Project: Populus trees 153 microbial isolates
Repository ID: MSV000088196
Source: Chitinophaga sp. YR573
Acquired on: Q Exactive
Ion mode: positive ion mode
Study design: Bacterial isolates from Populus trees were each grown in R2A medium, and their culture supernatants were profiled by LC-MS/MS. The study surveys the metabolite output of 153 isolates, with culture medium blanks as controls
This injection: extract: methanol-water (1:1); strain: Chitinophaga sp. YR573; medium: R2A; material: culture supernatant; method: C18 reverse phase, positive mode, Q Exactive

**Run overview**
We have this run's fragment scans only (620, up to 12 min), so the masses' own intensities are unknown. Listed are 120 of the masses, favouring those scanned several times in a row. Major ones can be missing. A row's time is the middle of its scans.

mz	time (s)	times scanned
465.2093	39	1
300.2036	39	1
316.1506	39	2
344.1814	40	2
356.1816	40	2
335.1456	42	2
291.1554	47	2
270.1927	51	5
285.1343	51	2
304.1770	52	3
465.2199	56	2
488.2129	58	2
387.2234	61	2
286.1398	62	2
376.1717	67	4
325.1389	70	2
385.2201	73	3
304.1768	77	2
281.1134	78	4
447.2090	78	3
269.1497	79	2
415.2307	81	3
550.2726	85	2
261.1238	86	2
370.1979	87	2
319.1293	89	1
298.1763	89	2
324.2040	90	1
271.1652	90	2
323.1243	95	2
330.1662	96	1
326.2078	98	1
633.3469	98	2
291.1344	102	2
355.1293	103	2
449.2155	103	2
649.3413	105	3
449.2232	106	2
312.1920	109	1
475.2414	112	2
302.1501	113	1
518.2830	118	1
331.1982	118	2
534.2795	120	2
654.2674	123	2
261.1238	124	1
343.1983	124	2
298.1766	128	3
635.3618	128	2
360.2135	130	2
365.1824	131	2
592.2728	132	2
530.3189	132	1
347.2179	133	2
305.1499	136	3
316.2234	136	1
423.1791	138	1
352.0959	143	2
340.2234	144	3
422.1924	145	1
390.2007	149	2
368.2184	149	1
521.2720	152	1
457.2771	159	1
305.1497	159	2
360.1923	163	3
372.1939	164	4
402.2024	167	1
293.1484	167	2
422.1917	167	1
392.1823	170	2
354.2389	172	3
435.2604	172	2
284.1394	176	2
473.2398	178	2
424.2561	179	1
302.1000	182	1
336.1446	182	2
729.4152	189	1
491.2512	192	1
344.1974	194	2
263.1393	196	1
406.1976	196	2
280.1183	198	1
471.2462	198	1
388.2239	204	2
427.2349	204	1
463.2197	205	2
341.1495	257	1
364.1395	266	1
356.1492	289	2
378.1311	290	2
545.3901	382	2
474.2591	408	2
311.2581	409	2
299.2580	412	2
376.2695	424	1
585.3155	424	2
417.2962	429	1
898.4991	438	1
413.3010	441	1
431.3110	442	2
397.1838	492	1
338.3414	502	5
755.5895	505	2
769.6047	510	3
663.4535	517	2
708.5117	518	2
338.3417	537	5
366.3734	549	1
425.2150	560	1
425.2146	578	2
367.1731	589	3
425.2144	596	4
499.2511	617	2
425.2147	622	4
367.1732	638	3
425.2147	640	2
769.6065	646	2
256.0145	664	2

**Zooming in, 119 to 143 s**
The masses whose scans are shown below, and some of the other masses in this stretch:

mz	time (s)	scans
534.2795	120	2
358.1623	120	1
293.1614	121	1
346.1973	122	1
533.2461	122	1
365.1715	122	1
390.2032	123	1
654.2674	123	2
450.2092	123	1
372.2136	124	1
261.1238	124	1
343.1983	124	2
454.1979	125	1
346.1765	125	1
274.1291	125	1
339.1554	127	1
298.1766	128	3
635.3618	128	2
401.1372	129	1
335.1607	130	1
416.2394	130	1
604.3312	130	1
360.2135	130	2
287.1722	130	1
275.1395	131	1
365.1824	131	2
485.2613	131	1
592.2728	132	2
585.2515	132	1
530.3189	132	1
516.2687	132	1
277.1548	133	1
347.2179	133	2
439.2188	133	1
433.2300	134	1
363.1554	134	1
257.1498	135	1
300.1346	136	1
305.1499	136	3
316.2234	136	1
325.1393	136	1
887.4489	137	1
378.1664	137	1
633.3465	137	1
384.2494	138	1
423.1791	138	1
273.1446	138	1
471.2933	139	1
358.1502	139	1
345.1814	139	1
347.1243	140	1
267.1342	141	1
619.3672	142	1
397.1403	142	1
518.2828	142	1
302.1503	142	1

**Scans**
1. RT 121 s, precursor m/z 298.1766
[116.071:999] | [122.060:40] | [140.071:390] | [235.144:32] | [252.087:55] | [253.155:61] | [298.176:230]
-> Ion formula C14H24N3O4+; adduct and structure open. Confidence 0.96.
Assigned peaks:
116.071 C5H10NO2+
140.071 C7H10NO2+
253.155 C13H21N2O3+ (CH3NO lost)
298.176 C14H24N3O4+ (precursor)

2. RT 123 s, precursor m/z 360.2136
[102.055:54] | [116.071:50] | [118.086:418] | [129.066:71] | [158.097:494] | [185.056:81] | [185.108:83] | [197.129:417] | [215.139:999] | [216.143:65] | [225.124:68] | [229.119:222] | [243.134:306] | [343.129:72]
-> Likely formula C16H29N3O6 ([M+H]+, ion C16H30N3O6+). Confidence 0.99.
Assigned peaks:
102.055 C4H8NO2+
116.071 C5H10NO2+
118.086 C5H12NO2+
129.066 C5H9N2O2+
158.097 C11H12N+
185.056 C7H9N2O4+
185.108 C12H13N2+
197.129 C10H17N2O2+
215.139 C10H19N2O3+
225.124 C11H17N2O3+
229.119 C10H17N2O4+
243.134 C11H19N2O4+

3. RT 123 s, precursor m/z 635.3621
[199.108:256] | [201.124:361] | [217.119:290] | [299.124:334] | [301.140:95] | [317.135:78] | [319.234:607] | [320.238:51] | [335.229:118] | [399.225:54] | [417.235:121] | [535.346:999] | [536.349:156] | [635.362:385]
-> Likely formula C27H50N6O11 ([M+H]+, ion C27H51N6O11+). Confidence 0.98. Likely class: Fatty Acyls.
Assigned peaks:
199.108 C9H15N2O3+
201.124 C9H17N2O3+
217.119 C9H17N2O4+
299.124 C13H19N2O6+
319.234 C14H31N4O4+
335.229 C14H31N4O5+
399.225 C18H31N4O6+
535.346 C23H47N6O8+
635.362 C27H51N6O11+ (precursor)

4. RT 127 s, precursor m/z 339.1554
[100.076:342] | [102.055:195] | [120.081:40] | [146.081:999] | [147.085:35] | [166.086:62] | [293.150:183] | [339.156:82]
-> Likely formula C16H22N2O6 ([M+H]+, ion C16H23N2O6+). Confidence 1.00. Likely class: Carboxylic acids and derivatives.
Assigned peaks:
100.076 C5H10NO+
102.055 C4H8NO2+
146.081 C6H12NO3+
166.086 C9H12NO2+
293.150 C15H21N2O4+ (CH2O2 lost)
339.156 C16H23N2O6+ (precursor)

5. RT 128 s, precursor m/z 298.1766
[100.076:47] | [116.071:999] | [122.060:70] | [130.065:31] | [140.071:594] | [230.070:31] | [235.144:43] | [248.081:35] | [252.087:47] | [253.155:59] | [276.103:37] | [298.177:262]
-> Ion formula C14H24N3O4+; adduct and structure open. Confidence 0.96.
Assigned peaks:
100.076 C5H10NO+
116.071 C5H10NO2+
122.060 C7H8NO+
140.071 C7H10NO2+
235.144 C13H19N2O2+ (CH5NO2 lost)
253.155 C13H21N2O3+ (CH3NO lost)
298.177 C14H24N3O4+ (precursor)

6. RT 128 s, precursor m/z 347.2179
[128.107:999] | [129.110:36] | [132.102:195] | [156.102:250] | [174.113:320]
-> Ion formula C16H31N2O6+; adduct and structure open. Confidence 1.00. Likely class: Carboxylic acids and derivatives.
Assigned peaks:
128.107 C7H14NO+
132.102 C6H14NO2+
156.102 C8H14NO2+
174.113 C8H16NO3+

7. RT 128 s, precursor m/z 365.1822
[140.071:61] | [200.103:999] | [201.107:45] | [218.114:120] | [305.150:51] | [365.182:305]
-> Likely formula C17H24N4O5 ([M+H]+, ion C17H25N4O5+). Confidence 0.71.
Assigned peaks:
140.071 C7H10NO2+
200.103 C8H14N3O3+
218.114 C8H16N3O4+
305.150 C16H21N2O4+ (CH4N2O lost)
365.182 C17H25N4O5+ (precursor)

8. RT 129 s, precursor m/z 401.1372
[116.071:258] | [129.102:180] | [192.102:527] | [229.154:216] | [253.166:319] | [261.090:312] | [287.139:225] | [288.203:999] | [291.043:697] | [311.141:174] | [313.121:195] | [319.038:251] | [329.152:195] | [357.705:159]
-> Likely iron adduct ion: FeC16H29N2O6+. This scan alone may not settle the call. Confidence 0.78.

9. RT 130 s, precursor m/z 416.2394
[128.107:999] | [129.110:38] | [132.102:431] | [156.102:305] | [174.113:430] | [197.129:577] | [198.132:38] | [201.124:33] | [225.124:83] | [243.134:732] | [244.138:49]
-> Likely formula C19H33N3O7 ([M+H]+, ion C19H34N3O7+). Confidence 0.80.
Assigned peaks:
128.107 C7H14NO+
132.102 C6H14NO2+
156.102 C8H14NO2+
174.113 C8H16NO3+
197.129 C10H17N2O2+
225.124 C11H17N2O3+
243.134 C11H19N2O4+

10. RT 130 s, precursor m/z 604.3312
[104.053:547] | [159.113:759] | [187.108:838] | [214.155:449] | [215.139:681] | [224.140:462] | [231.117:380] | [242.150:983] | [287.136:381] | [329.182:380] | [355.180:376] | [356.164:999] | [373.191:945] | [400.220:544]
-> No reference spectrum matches. No formula scored well. By mass alone: 159.113 C7H15N2O2+.

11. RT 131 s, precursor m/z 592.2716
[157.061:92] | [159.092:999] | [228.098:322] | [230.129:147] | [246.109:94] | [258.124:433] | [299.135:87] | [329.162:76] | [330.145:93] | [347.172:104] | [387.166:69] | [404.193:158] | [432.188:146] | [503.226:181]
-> Likely formula C26H37N7O9 ([M+H]+, ion C26H38N7O9+). Confidence 0.99. Likely class: Polypeptides.
Assigned peaks:
157.061 C6H9N2O3+
159.092 C10H11N2+
228.098 C9H14N3O4+
230.129 C13H16N3O+
246.109 C9H16N3O5+
258.124 C14H16N3O2+
299.135 C12H19N4O5+
329.162 C17H21N4O3+
330.145 C17H20N3O4+
432.188 C20H26N5O6+
503.226 C23H31N6O7+ (C3H7NO2 lost)

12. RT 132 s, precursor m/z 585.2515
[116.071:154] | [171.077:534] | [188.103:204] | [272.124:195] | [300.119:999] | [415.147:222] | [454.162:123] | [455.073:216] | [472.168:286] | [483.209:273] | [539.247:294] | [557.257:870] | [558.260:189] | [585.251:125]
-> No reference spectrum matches. Formula candidates: C24H37N6O11+ 0.47. Precursor loses CO to 557.257, CH2O2 to 539.247. By mass alone: 171.077 C7H11N2O3+, 116.071 C5H10NO2+.

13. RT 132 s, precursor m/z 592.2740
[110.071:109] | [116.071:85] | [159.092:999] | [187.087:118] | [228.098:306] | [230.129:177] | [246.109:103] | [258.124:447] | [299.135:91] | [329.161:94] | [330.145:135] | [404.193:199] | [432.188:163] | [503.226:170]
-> Likely formula C26H37N7O9 ([M+H]+, ion C26H38N7O9+). Confidence 0.98. Likely class: Polypeptides.
Assigned peaks:
110.071 C5H8N3+
116.071 C5H10NO2+
159.092 C10H11N2+
187.087 C11H11N2O+
228.098 C9H14N3O4+
230.129 C13H16N3O+
246.109 C9H16N3O5+
258.124 C14H16N3O2+
299.135 C12H19N4O5+
330.145 C17H20N3O4+
432.188 C20H26N5O6+
503.226 C23H31N6O7+ (C3H7NO2 lost)

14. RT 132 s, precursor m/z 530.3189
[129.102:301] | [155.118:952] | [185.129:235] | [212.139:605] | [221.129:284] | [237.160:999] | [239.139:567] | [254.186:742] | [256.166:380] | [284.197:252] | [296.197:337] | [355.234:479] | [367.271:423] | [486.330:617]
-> Likely formula C12H20N2O4 ([2M+NH4]+, ion C24H44N5O8+). Confidence 0.86. Likely class: Carboxylic acids and derivatives. This ion alone may not settle the call.
Assigned peaks:
129.102 C6H13N2O+
155.118 C8H15N2O+
185.129 C9H17N2O2+
212.139 C10H18N3O2+
221.129 C12H17N2O2+
237.160 C13H21N2O2+
239.139 C12H19N2O3+
254.186 C13H24N3O2+
256.166 C12H22N3O3+
284.197 C14H26N3O3+
296.197 C15H26N3O3+
486.330 C23H44N5O6+ (CO2 lost)

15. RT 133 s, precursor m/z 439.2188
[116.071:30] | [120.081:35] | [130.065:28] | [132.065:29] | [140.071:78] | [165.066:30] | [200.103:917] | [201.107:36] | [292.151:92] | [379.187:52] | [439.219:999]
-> Formula only (level 4): C20H30N4O7, [M+H]+.
Assigned peaks:
140.071 C7H10NO2+
200.103 C8H14N3O3+
292.151 C11H22N3O6+
379.187 C19H27N2O6+ (CH4N2O lost)
439.219 C20H31N4O7+ (precursor)

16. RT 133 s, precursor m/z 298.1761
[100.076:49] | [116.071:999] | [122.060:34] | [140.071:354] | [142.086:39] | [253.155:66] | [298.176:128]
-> Ion formula C14H24N3O4+; adduct and structure open. Confidence 0.96.
Assigned peaks:
100.076 C5H10NO+
116.071 C5H10NO2+
140.071 C7H10NO2+
253.155 C13H21N2O3+ (CH3NO lost)
298.176 C14H24N3O4+ (precursor)

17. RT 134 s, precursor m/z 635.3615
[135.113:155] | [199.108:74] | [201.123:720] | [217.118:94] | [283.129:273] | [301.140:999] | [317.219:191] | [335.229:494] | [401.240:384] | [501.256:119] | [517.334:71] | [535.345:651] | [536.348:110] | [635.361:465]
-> Likely formula C27H50N6O11 ([M+H]+, ion C27H51N6O11+). Confidence 0.98. Likely class: Fatty Acyls.
Assigned peaks:
135.113 C5H15N2O2+
199.108 C9H15N2O3+
201.123 C9H17N2O3+
217.118 C9H17N2O4+
283.129 C13H19N2O5+
301.140 C13H21N2O6+
317.219 C14H29N4O4+
335.229 C14H31N4O5+
501.256 C22H37N4O9+
535.345 C23H47N6O8+
635.361 C27H51N6O11+ (precursor)

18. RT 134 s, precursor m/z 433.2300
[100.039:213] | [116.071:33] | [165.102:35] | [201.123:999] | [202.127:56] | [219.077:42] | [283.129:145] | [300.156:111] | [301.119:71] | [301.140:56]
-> Likely formula C18H32N4O8 ([M+H]+, ion C18H33N4O8+). Confidence 0.86. Likely class: Fatty Acyls.
Assigned peaks:
100.039 C4H6NO2+
201.123 C9H17N2O3+
219.077 C11H11N2O3+
283.129 C13H19N2O5+
300.156 C13H22N3O5+
301.119 C16H17N2O4+
301.140 C13H21N2O6+

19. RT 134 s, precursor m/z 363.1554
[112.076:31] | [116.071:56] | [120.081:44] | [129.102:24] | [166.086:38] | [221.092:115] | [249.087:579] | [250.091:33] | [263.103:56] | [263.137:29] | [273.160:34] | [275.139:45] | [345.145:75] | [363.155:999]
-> Tentative composition C18H23N2O6+. Confidence 0.55.
Assigned peaks:
112.076 C6H10NO+
116.071 C5H10NO2+
120.081 C8H10N+
129.102 C6H13N2O+
166.086 C9H12NO2+
221.092 C11H13N2O3+
249.087 C12H13N2O4+
263.103 C13H15N2O4+
273.160 C16H21N2O2+ (C2H2O4 lost)
275.139 C15H19N2O3+ (C3H4O3 lost)
345.145 C18H21N2O5+ (H2O lost)
363.155 C18H23N2O6+ (precursor)

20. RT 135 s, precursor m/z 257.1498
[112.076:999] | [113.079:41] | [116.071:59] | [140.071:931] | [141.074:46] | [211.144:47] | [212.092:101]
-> Ion formula C12H21N2O4+; adduct and structure open. Confidence 1.00. Likely class: Carboxylic acids and derivatives.
Assigned peaks:
112.076 C6H10NO+
116.071 C5H10NO2+
140.071 C7H10NO2+
211.144 C11H19N2O2+ (CH2O2 lost)
212.092 C10H14NO4+ (C2H7N lost)

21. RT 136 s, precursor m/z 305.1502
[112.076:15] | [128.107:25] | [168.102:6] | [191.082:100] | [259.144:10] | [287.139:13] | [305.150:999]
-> Tentative composition C16H21N2O4+. Confidence 0.72.
Assigned peaks:
112.076 C6H10NO+
128.107 C7H14NO+
168.102 C9H14NO2+
191.082 C10H11N2O2+
259.144 C15H19N2O2+ (CH2O2 lost)
287.139 C16H19N2O3+ (H2O lost)
305.150 C16H21N2O4+ (precursor)

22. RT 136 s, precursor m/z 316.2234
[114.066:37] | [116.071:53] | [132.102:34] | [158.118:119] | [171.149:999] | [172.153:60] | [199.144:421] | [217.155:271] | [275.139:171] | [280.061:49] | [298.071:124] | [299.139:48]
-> Tentatively CC(C)C(N)C(=O)NC(C(=O)NC(C(=O)O)C(C)C)C(C)C or a related isomer (C15H29N3O4, [M+H]+). Confidence 0.68.
Assigned peaks:
116.071 C5H10NO2+
158.118 C8H16NO2+
171.149 C9H19N2O+
199.144 C10H19N2O2+
217.155 C10H21N2O3+ (C5H9NO lost)

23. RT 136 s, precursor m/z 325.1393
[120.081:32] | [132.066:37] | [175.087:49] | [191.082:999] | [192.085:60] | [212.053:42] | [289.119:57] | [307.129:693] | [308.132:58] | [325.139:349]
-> [M+H]+ of C15H20N2O6; best candidate, uncertain: Quinoxalinedione + 2Methyl +, Cc1cc2[nH]c(=O)c(=O)n(CC(O)C(O)C(O)CO)c2cc1C. Confidence 0.56. Likely class: Diazanaphthalenes.
Assigned peaks:
175.087 C10H11N2O+
191.082 C10H11N2O2+
289.119 C15H17N2O4+ (2 H2O lost)
307.129 C15H19N2O5+ (H2O lost)
325.139 C15H21N2O6+ (precursor)
Possible structures for C15H20N2O6 [M+H]+ (probability):
Quinoxalinedione + 2Methyl +, Cc1cc2[nH]c(=O)c(=O)n(CC(O)C(O)C(O)CO)c2cc1C 56%
CC1NC(=O)c2ccccc2N(CC(O)C(O)C(O)CO)C1=O 4%
Cc1cc2[nH]c(=O)c(=O)[nH]c2c(CC(O)C(O)C(O)CO)c1C 4%
something else 36%

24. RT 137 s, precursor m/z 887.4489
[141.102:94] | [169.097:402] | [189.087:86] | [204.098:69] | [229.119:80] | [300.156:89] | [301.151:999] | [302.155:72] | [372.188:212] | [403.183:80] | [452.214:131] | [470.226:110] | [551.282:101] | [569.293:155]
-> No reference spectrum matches. No formula scored well. By mass alone: 169.097 C8H13N2O2+, 141.102 C7H13N2O+.

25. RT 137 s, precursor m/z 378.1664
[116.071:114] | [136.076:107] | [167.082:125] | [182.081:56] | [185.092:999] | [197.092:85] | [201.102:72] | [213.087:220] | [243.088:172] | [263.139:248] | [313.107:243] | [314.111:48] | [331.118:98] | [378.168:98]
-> Likely formula C18H23N3O6 ([M+H]+, ion C18H24N3O6+). Confidence 1.00.
Assigned peaks:
116.071 C5H10NO2+
136.076 C8H10NO+
167.082 C8H11N2O2+
182.081 C9H12NO3+
185.092 C8H13N2O3+
197.092 C9H13N2O3+
201.102 C12H13N2O+
213.087 C9H13N2O4+
263.139 C14H19N2O3+
378.168 C18H24N3O6+ (precursor)

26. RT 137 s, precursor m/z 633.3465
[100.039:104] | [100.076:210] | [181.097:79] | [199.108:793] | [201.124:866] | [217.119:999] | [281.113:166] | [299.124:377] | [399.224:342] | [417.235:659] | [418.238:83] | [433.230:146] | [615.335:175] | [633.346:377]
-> Likely formula C27H48N6O11 ([M+H]+, ion C27H49N6O11+). Confidence 0.99. Likely class: Macrolactams.
Assigned peaks:
100.039 C4H6NO2+
100.076 C5H10NO+
181.097 C9H13N2O2+
199.108 C9H15N2O3+
201.124 C9H17N2O3+
217.119 C9H17N2O4+
281.113 C13H17N2O5+
299.124 C13H19N2O6+
433.230 C18H33N4O8+
615.335 C27H47N6O10+ (H2O lost)
633.346 C27H49N6O11+ (precursor)

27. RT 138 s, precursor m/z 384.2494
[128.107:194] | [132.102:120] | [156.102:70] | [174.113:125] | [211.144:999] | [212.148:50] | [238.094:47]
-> Likely formula C19H33N3O5 ([M+H]+, ion C19H34N3O5+). This scan alone may not settle the call. Confidence 0.88.
Assigned peaks:
128.107 C7H14NO+
132.102 C6H14NO2+
156.102 C8H14NO2+
174.113 C8H16NO3+
211.144 C11H19N2O2+

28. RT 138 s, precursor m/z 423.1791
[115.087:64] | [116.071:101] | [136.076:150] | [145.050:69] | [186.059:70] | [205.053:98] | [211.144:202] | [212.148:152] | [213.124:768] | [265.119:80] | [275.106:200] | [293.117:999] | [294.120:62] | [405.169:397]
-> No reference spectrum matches. Formula candidates: C17H31N2O8S+ 0.52. Top candidate: [M+H]+ of C17H30N2O8S. Under C17H31N2O8S+: peaks explained: 405.169 C17H29N2O7S+, 293.117 C11H21N2O5S+, 275.106 C11H19N2O4S+, 213.124 C10H17N2O3+, 212.148 C12H22NS+, 211.144 C11H19N2O2+, 205.053 C8H13O4S+, 186.059 C8H12NO2S+, 145.050 C6H9O4+, 136.076 C8H10NO+, 116.071 C5H10NO2+, 115.087 C5H11N2O+. Precursor loses H2O to 405.169.

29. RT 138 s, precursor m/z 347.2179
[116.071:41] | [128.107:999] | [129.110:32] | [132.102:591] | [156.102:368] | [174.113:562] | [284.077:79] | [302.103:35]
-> Ion formula C16H31N2O6+; adduct and structure open. Confidence 1.00. Likely class: Carboxylic acids and derivatives.
Assigned peaks:
116.071 C5H10NO2+
128.107 C7H14NO+
132.102 C6H14NO2+
156.102 C8H14NO2+
174.113 C8H16NO3+

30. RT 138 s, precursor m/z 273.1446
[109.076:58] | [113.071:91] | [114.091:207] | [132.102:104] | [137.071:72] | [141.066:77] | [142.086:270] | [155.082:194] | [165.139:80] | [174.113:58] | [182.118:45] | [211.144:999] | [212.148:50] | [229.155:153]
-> Likely formula C12H20N2O5 ([M+H]+, ion C12H21N2O5+). Confidence 0.74. Likely class: Carboxylic acids and derivatives.
Assigned peaks:
109.076 C6H9N2+
113.071 C5H9N2O+
114.091 C6H12NO+
132.102 C6H14NO2+
137.071 C7H9N2O+
141.066 C6H9N2O2+
142.086 C7H12NO2+
155.082 C7H11N2O2+
165.139 C10H17N2+
174.113 C8H16NO3+ (C4H5NO2 lost)
182.118 C10H16NO2+ (C2H5NO3 lost)
211.144 C11H19N2O2+ (CH2O3 lost)
229.155 C11H21N2O3+ (CO2 lost)

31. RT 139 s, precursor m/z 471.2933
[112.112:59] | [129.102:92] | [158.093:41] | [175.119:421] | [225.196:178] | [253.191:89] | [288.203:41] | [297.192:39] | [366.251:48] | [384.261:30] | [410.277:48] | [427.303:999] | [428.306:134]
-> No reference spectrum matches. Formula candidates: C21H39N6O6+ 0.13. Precursor loses CO2 to 427.303. By mass alone: 129.102 C6H13N2O+, 112.112 C7H14N+.

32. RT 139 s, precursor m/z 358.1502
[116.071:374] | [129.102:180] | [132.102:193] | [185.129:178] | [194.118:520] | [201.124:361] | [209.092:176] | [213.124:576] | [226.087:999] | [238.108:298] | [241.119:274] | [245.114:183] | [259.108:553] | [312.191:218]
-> Ion formula C16H24NO8+; adduct and structure open. This scan alone may not settle the call.

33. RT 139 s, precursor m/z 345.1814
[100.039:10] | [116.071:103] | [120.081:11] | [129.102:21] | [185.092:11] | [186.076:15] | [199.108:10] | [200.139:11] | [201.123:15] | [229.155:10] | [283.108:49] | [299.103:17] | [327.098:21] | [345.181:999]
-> Likely formula C19H24N2O4 ([M+H]+, ion C19H25N2O4+). Confidence 0.79.
Assigned peaks:
100.039 C4H6NO2+
116.071 C5H10NO2+
120.081 C8H10N+
129.102 C6H13N2O+
185.092 C8H13N2O3+
186.076 C8H12NO4+
199.108 C9H15N2O3+
201.123 C9H17N2O3+
229.155 C11H21N2O3+
283.108 C16H15N2O3+
345.181 C19H25N2O4+ (precursor)

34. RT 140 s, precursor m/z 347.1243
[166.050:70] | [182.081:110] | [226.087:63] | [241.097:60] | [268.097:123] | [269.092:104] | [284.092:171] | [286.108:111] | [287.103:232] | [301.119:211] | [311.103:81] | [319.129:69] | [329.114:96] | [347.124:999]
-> Likely formula C17H18N2O6 ([M+H]+, ion C17H19N2O6+). Confidence 0.76.
Assigned peaks:
166.050 C8H8NO3+
182.081 C9H12NO3+
226.087 C14H12NO2+
241.097 C14H13N2O2+
268.097 C16H14NO3+ (CH5NO3 lost)
269.092 C15H13N2O3+ (C2H6O3 lost)
284.092 C16H14NO4+ (CH5NO2 lost)
286.108 C16H16NO4+ (CH3NO2 lost)
287.103 C15H15N2O4+ (C2H4O2 lost)
301.119 C16H17N2O4+ (CH2O2 lost)
311.103 C17H15N2O4+ (2 H2O lost)
319.129 C16H19N2O5+ (CO lost)
329.114 C17H17N2O5+ (H2O lost)
347.124 C17H19N2O6+ (precursor)

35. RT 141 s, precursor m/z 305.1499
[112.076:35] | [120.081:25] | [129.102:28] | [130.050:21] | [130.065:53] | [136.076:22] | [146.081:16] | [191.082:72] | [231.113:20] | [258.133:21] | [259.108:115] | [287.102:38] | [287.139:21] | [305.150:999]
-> Ion formula C16H21N2O4+; adduct and structure open. Confidence 0.94.
Assigned peaks:
112.076 C6H10NO+
120.081 C8H10N+
129.102 C6H13N2O+
130.050 C5H8NO3+
130.065 C9H8N+
136.076 C8H10NO+
146.081 C6H12NO3+
191.082 C10H11N2O2+
231.113 C13H15N2O2+ (C3H6O2 lost)
259.108 C14H15N2O3+ (C2H6O lost)
287.139 C16H19N2O3+ (H2O lost)
305.150 C16H21N2O4+ (precursor)

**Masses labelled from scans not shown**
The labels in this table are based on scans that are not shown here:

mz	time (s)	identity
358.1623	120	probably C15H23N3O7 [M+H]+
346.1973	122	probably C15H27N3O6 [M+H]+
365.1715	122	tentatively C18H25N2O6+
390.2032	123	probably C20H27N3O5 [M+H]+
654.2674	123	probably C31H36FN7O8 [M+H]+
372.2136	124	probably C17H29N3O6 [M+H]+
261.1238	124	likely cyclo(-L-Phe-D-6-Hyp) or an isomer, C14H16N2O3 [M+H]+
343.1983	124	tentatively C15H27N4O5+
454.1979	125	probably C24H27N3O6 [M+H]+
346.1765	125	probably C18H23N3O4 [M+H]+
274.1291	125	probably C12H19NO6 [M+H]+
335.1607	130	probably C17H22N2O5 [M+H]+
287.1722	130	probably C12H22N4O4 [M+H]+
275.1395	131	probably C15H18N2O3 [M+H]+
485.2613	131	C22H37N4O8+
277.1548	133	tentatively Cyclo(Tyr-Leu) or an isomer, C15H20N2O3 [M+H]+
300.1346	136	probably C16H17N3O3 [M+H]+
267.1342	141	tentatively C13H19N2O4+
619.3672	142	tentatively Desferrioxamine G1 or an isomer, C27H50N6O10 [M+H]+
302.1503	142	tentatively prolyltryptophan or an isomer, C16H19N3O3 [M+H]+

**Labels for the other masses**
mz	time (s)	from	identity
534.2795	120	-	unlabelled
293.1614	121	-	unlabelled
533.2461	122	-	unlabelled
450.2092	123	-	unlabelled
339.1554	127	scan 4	probably C16H22N2O6 [M+H]+
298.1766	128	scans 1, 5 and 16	C14H24N3O4+
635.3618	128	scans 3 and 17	probably C27H50N6O11 [M+H]+
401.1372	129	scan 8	probably an iron adduct ion
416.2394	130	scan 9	probably C19H33N3O7 [M+H]+
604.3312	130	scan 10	unlabelled
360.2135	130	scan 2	probably C16H29N3O6 [M+H]+
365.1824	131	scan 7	probably C17H24N4O5 [M+H]+
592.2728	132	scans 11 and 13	probably C26H37N7O9 [M+H]+
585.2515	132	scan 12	unlabelled
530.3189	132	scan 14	probably C12H20N2O4 [2M+NH4]+
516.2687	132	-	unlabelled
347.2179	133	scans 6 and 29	C16H31N2O6+
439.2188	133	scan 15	probably C20H30N4O7 [M+H]+
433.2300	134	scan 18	probably C18H32N4O8 [M+H]+
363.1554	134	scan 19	tentatively C18H23N2O6+
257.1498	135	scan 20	C12H21N2O4+
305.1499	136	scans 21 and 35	tentatively C16H21N2O4+
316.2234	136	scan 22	tentatively CC(C)C(N)C(=O)NC(C(=O)NC(C(=O)O)C(C)C)C(C)C or an isomer, C15H29N3O4 [M+H]+
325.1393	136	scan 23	tentatively Quinoxalinedione + 2Methyl +, C15H20N2O6 [M+H]+
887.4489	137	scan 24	unlabelled
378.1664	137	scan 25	probably C18H23N3O6 [M+H]+
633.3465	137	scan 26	probably C27H48N6O11 [M+H]+
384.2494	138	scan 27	probably C19H33N3O5 [M+H]+
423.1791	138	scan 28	unlabelled
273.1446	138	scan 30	probably C12H20N2O5 [M+H]+
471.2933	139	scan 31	unlabelled
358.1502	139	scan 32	probably C16H24NO8+
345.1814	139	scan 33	probably C19H24N2O4 [M+H]+
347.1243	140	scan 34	probably C17H18N2O6 [M+H]+
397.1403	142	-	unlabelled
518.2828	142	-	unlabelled